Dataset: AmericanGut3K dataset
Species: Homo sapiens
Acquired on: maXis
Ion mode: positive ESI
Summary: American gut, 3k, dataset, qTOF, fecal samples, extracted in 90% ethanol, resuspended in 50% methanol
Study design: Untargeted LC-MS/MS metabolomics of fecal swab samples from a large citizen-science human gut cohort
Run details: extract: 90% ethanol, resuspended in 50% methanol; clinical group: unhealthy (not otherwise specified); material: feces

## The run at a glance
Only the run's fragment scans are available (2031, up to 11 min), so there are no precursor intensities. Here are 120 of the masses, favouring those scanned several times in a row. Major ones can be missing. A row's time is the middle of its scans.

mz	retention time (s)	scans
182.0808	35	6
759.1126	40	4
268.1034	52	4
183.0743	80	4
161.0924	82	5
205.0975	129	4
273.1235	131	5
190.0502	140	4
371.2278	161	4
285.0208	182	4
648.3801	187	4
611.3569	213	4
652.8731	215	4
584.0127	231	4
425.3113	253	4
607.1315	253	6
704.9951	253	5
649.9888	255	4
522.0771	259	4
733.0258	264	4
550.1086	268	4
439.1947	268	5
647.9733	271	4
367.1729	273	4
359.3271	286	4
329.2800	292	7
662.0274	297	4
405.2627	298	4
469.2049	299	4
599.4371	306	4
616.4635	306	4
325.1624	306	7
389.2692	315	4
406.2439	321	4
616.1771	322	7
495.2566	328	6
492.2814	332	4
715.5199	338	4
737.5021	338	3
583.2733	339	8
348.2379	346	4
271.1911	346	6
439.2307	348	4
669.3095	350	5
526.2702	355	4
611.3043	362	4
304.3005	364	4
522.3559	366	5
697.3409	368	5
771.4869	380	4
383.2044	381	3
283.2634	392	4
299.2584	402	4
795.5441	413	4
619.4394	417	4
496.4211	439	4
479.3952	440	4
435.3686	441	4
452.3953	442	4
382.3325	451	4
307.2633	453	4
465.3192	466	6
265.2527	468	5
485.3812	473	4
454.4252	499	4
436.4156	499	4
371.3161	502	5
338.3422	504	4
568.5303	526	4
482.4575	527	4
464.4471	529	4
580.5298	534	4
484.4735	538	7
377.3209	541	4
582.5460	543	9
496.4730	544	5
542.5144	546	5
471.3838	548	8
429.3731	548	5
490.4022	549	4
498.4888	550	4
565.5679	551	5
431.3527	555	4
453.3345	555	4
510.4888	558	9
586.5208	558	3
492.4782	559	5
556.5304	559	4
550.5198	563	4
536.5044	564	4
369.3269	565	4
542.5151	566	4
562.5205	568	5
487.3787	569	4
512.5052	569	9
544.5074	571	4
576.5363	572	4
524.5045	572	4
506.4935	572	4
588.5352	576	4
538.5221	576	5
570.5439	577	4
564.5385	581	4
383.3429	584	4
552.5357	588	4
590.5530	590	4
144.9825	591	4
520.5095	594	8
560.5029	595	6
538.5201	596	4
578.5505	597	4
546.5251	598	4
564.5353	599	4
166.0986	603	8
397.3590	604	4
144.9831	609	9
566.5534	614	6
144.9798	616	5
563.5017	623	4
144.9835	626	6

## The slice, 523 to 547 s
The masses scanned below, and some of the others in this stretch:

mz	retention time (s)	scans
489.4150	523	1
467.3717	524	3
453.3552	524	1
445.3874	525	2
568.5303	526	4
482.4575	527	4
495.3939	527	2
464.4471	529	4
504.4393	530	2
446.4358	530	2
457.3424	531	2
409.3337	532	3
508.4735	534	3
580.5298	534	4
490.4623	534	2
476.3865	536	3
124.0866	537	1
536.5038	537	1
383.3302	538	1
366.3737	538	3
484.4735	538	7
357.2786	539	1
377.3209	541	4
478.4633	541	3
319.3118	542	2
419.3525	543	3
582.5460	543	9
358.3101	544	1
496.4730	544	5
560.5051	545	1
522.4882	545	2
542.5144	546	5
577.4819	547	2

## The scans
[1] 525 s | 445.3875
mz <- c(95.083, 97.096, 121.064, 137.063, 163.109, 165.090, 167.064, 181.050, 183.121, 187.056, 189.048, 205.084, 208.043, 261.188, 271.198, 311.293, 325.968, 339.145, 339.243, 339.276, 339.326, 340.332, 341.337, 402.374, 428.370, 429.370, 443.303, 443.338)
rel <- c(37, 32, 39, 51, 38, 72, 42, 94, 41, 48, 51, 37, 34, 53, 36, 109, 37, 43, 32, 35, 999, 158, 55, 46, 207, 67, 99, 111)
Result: Ion formula probably C26H53O5+. A better scan would help confirm this.
Peaks: 339.326: C22H43O2+ loss of C4H10O3

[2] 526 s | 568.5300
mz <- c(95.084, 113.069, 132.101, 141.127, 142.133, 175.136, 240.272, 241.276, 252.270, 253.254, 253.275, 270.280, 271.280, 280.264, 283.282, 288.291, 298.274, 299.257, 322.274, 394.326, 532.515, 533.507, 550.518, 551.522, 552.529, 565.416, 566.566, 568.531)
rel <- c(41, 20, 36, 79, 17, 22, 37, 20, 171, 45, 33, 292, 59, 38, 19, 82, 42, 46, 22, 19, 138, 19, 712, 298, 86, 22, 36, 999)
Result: Tentatively the lipid Cer 35:1;O3 (C35H69NO4, [M+H]+).
Peaks: 132.101: C6H14NO2+; 141.127: C9H17O+; 252.270: C17H34N+; 253.254: C17H33O+; 270.280: C17H36NO+; 280.264: C18H34NO+; 288.291: C17H38NO2+; 298.274: C18H36NO2+; 550.518: C35H68NO3+ loss of H2O; 568.531: C35H70NO4+ precursor

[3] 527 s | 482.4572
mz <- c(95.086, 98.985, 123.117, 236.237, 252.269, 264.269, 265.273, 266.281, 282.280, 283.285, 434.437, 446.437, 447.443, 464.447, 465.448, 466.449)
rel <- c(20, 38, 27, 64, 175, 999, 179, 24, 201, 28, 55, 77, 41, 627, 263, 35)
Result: ceramide; Cer 18:1;O2/12:0; C30H59NO3; [M+H]+.
Peaks: 252.269: C17H34N+; 264.269: C18H34N+; 282.280: C18H36NO+; 434.437: C29H56NO+ loss of CH4O2; 446.437: C30H56NO+ loss of 2 H2O; 464.447: C30H58NO2+ loss of H2O

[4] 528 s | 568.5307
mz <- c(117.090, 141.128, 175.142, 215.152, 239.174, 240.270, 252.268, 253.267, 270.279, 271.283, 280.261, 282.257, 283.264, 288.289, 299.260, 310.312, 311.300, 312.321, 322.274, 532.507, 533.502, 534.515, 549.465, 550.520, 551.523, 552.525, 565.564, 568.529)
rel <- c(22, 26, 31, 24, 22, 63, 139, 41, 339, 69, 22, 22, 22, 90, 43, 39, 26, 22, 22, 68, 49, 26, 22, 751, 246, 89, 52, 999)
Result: Tentatively the lipid Cer 35:1;O3 (C35H69NO4, [M+H]+).
Peaks: 252.268: C17H34N+; 270.279: C17H36NO+; 310.312: C20H40NO+; 550.520: C35H68NO3+ loss of H2O; 568.529: C35H70NO4+ precursor

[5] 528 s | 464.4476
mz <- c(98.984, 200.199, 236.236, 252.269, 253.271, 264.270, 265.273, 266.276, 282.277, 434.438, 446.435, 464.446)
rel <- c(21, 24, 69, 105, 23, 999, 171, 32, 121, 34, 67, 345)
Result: Elutes with scan 3, and the two masses fit one molecule, C30H59NO3, as [M+H]+ there and [M+H-H2O]+ here. That would make the ion C30H58NO2+.
Peaks: 252.269: C17H34N+; 264.270: C18H34N+; 446.435: C30H56NO+ loss of H2O; 464.446: C30H58NO2+ precursor

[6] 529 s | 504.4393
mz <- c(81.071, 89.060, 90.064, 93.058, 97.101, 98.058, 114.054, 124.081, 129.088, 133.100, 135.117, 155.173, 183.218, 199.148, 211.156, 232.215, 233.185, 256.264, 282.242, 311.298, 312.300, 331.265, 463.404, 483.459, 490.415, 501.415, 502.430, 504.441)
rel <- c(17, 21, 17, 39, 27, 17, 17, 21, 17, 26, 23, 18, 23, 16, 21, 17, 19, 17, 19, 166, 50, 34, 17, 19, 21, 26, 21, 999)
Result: Elutes with scan 3, and the two masses fit one molecule, C30H59NO3, as [M+H]+ there and [M+Na]+ here. That would make the ion C30H59NNaO3+.

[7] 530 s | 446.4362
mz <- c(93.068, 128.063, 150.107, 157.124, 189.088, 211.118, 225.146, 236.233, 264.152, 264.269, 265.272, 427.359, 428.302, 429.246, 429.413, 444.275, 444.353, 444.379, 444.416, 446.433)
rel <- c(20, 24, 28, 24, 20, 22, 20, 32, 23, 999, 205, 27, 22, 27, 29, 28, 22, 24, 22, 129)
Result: Comes out with scan 3, and the two masses fit one molecule, C30H59NO3, as [M+H]+ there and [M+H-2H2O]+ here. The ion is then C30H56NO+.
Peaks: 264.269: C18H34N+ loss of C12H22O; 446.433: C30H56NO+ precursor

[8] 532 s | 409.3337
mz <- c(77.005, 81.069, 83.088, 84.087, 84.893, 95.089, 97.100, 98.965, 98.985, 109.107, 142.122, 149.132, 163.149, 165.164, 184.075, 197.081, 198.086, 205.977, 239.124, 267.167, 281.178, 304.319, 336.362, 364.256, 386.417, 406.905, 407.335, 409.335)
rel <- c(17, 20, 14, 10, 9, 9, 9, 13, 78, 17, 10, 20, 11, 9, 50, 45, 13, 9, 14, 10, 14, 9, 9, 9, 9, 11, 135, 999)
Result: By mass alone: 165.164 C12H21+, 163.149 C12H19+.

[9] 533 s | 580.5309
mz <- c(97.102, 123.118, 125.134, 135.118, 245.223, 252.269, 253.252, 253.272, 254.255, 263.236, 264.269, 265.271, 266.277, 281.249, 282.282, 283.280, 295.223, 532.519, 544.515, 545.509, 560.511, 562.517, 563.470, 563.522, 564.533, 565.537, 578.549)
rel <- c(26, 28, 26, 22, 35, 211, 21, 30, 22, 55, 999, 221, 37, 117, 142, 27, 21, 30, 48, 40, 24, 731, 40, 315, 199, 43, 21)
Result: The ion is C36H70NO4+. A better scan would help confirm this.

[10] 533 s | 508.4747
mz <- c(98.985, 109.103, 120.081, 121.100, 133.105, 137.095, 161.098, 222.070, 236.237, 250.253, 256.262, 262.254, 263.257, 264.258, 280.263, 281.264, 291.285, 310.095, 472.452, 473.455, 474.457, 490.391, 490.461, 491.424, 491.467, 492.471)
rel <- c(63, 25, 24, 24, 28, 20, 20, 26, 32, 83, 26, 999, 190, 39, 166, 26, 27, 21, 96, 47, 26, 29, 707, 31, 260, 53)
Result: Ion formula probably C32H62NO3+. A better scan would help confirm this.
Peaks: 250.253: C17H32N+; 262.254: C18H32N+; 472.452: C32H58NO+ loss of 2 H2O; 490.461: C32H60NO2+ loss of H2O

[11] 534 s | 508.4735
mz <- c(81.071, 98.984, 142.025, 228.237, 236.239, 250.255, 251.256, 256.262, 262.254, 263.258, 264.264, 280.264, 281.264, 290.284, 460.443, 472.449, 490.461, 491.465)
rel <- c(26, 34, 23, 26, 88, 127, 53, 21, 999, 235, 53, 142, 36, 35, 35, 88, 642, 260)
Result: Likely formula C32H61NO3 ([M+H]+, ion C32H62NO3+). A better scan would help confirm this.
Peaks: 262.254: C18H32N+; 280.264: C18H34NO+; 490.461: C32H60NO2+ loss of H2O

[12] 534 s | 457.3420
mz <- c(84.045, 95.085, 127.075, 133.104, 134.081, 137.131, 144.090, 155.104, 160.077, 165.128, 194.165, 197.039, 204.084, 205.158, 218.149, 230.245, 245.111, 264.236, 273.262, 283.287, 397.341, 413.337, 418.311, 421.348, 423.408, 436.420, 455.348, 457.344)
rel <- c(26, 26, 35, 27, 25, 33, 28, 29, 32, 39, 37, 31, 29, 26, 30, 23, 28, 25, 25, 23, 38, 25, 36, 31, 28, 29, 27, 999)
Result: Ion formula probably C28H45N2O3+. A better scan would help confirm this.

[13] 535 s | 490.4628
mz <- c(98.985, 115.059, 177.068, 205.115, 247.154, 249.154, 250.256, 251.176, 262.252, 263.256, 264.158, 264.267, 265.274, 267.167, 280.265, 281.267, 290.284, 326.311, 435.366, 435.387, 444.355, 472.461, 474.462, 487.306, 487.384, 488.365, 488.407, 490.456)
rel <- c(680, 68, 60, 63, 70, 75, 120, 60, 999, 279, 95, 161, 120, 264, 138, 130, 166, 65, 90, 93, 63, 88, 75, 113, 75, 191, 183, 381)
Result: Elutes with scan 11, and together they fit one molecule, C32H61NO3, as [M+H]+ there and [M+H-H2O]+ here. That would make the ion C32H60NO2+.

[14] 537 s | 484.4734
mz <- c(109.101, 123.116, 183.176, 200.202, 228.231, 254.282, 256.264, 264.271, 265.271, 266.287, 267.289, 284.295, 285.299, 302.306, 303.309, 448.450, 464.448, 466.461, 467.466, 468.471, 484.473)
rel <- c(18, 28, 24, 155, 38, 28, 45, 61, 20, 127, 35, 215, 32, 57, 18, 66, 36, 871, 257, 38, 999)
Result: Tentatively the lipid Cer 30:0;O2 (C30H61NO3, [M+H]+).

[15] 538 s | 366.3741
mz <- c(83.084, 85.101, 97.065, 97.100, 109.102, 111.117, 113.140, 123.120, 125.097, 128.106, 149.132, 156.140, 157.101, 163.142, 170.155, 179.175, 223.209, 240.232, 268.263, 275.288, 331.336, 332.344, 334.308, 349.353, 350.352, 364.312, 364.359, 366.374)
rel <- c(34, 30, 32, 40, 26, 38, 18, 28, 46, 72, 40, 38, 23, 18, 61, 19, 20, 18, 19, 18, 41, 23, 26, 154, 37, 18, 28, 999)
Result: Ion formula probably C24H48NO+.

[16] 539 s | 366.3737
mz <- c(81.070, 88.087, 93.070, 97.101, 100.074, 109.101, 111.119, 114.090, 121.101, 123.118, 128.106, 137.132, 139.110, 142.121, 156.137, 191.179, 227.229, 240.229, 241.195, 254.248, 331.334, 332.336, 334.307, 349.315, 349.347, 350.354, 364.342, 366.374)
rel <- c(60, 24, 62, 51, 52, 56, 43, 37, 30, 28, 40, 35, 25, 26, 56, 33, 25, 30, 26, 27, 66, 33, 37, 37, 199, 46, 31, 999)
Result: Probably FA 24:1 amide, C24H47NO, as [M+H]+.

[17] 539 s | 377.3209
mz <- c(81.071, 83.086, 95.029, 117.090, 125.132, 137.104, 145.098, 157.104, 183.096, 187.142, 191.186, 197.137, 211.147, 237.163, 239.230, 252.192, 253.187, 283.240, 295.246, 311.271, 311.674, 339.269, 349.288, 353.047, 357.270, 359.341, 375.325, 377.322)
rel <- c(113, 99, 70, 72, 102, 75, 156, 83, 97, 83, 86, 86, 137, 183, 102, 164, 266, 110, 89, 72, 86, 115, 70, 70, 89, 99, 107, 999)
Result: The ion is C28H41+. A better scan would help confirm this.

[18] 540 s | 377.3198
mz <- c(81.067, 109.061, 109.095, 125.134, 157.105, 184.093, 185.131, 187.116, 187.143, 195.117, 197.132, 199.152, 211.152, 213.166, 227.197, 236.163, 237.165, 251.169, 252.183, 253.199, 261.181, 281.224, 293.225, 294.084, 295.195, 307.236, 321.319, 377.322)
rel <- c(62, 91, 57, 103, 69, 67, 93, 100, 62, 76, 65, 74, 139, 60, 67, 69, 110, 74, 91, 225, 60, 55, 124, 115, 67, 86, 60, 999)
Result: The ion is C28H41+. A better scan would help confirm this.

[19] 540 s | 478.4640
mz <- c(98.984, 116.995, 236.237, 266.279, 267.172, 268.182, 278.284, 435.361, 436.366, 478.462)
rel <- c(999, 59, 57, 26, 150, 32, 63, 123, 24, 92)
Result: Ion formula probably C31H60NO2+. This ion alone may not settle the call. Much of the strong signal is not assigned to this ion.

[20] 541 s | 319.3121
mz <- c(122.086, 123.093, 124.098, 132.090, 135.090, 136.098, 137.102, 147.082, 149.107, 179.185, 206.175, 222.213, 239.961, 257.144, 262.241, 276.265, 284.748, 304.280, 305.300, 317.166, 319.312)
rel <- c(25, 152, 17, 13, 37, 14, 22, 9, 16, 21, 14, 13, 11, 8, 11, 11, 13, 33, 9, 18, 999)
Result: Ion formula probably C21H39N2+. A better scan would help confirm this.

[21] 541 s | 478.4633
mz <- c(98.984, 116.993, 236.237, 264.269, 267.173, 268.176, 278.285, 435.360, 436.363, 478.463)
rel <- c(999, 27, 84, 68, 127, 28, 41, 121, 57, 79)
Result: Ion formula probably C31H60NO2+. This ion alone may not settle the call. Much of the strong signal is not assigned to this ion.

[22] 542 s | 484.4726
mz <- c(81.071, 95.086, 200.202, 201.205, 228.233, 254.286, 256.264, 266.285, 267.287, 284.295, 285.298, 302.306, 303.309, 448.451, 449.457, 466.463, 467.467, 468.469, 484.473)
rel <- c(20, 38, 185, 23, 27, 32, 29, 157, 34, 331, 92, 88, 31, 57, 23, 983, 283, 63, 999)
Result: [M+H]+ of Cer 30:0;O2, C30H61NO3; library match, given at the level the spectrum supports.
Peaks: 95.086: C7H11+; 200.202: C12H26NO+; 266.285: C18H36N+; 284.295: C18H38NO+; 302.306: C18H40NO2+ loss of C12H22O; 448.451: C30H58NO+ loss of 2 H2O; 466.463: C30H60NO2+ loss of H2O; 484.473: C30H62NO3+ precursor

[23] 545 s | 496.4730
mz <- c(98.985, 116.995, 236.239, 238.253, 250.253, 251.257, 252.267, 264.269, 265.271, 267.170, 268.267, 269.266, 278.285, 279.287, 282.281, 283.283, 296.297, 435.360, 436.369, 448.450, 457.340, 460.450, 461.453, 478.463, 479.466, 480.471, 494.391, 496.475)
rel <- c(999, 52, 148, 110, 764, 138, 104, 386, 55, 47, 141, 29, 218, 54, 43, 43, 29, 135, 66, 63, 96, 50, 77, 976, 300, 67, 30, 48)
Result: Fragments are those of a ceramide. Mass fits Cer 31:1;O2, C31H61NO3, as [M+H]+. Sum composition; the individual chains are not resolved.
Peaks: 238.253: C16H32N+; 250.253: C17H32N+; 264.269: C18H34N+; 278.285: C19H36N+; 478.463: C31H60NO2+ loss of H2O; 496.475: C31H62NO3+ precursor

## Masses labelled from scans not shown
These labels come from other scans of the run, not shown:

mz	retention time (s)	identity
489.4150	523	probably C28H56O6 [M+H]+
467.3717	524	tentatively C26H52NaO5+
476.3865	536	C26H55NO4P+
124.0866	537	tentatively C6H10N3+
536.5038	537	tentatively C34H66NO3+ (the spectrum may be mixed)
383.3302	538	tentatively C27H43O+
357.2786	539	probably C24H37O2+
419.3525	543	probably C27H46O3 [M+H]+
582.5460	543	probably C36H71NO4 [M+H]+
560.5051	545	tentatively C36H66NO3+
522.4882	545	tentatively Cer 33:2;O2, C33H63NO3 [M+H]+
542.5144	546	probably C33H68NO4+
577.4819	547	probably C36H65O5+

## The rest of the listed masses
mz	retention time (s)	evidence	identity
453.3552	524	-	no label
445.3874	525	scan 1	tentatively C26H53O5+
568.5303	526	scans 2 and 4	tentatively Cer 35:1;O3, C35H69NO4 [M+H]+
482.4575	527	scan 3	Cer 18:1;O2/12:0, C30H59NO3 [M+H]+
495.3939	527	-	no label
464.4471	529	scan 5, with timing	probably [M+H-H2O]+ of the molecule that gives 482.4575 (Cer 18:1;O2/12:0)
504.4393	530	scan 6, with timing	probably [M+Na]+ of the molecule that gives 482.4575 (Cer 18:1;O2/12:0)
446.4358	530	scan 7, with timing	probably [M+H-2H2O]+ of the molecule that gives 482.4575 (Cer 18:1;O2/12:0)
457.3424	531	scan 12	tentatively C28H45N2O3+
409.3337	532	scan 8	no label
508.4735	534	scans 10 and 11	probably C32H61NO3 [M+H]+
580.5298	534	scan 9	probably C36H70NO4+
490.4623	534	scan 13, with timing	probably [M+H-H2O]+ of the molecule that gives 508.4735 (C32H61NO3)
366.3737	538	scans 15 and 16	likely FA 24:1 amide, C24H47NO [M+H]+, usually a lab contaminant
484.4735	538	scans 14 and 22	putatively Cer 30:0;O2, C30H61NO3 [M+H]+
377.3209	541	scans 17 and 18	probably C28H41+
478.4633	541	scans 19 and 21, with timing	probably [M+H-H2O]+ of the molecule that gives 496.4730 (Cer 31:1;O2)
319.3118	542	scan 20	tentatively C21H39N2+
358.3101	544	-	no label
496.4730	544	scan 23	Cer 31:1;O2, C31H61NO3 [M+H]+

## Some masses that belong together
- At 527 s, 4 masses probably come from one molecule, Cer 18:1;O2/12:0 (C30H59NO3): 482.4575 [M+H]+, 504.4393 [M+Na]+, 464.4471 [M+H-H2O]+ and 446.4358 [M+H-2H2O]+.
- At 534 s, 2 masses probably come from one molecule, C32H61NO3: 508.4735 [M+H]+ and 490.4623 [M+H-H2O]+.
- At 544 s, 2 masses probably come from one molecule, Cer 31:1;O2 (C31H61NO3): 496.4730 [M+H]+ and 478.4633 [M+H-H2O]+.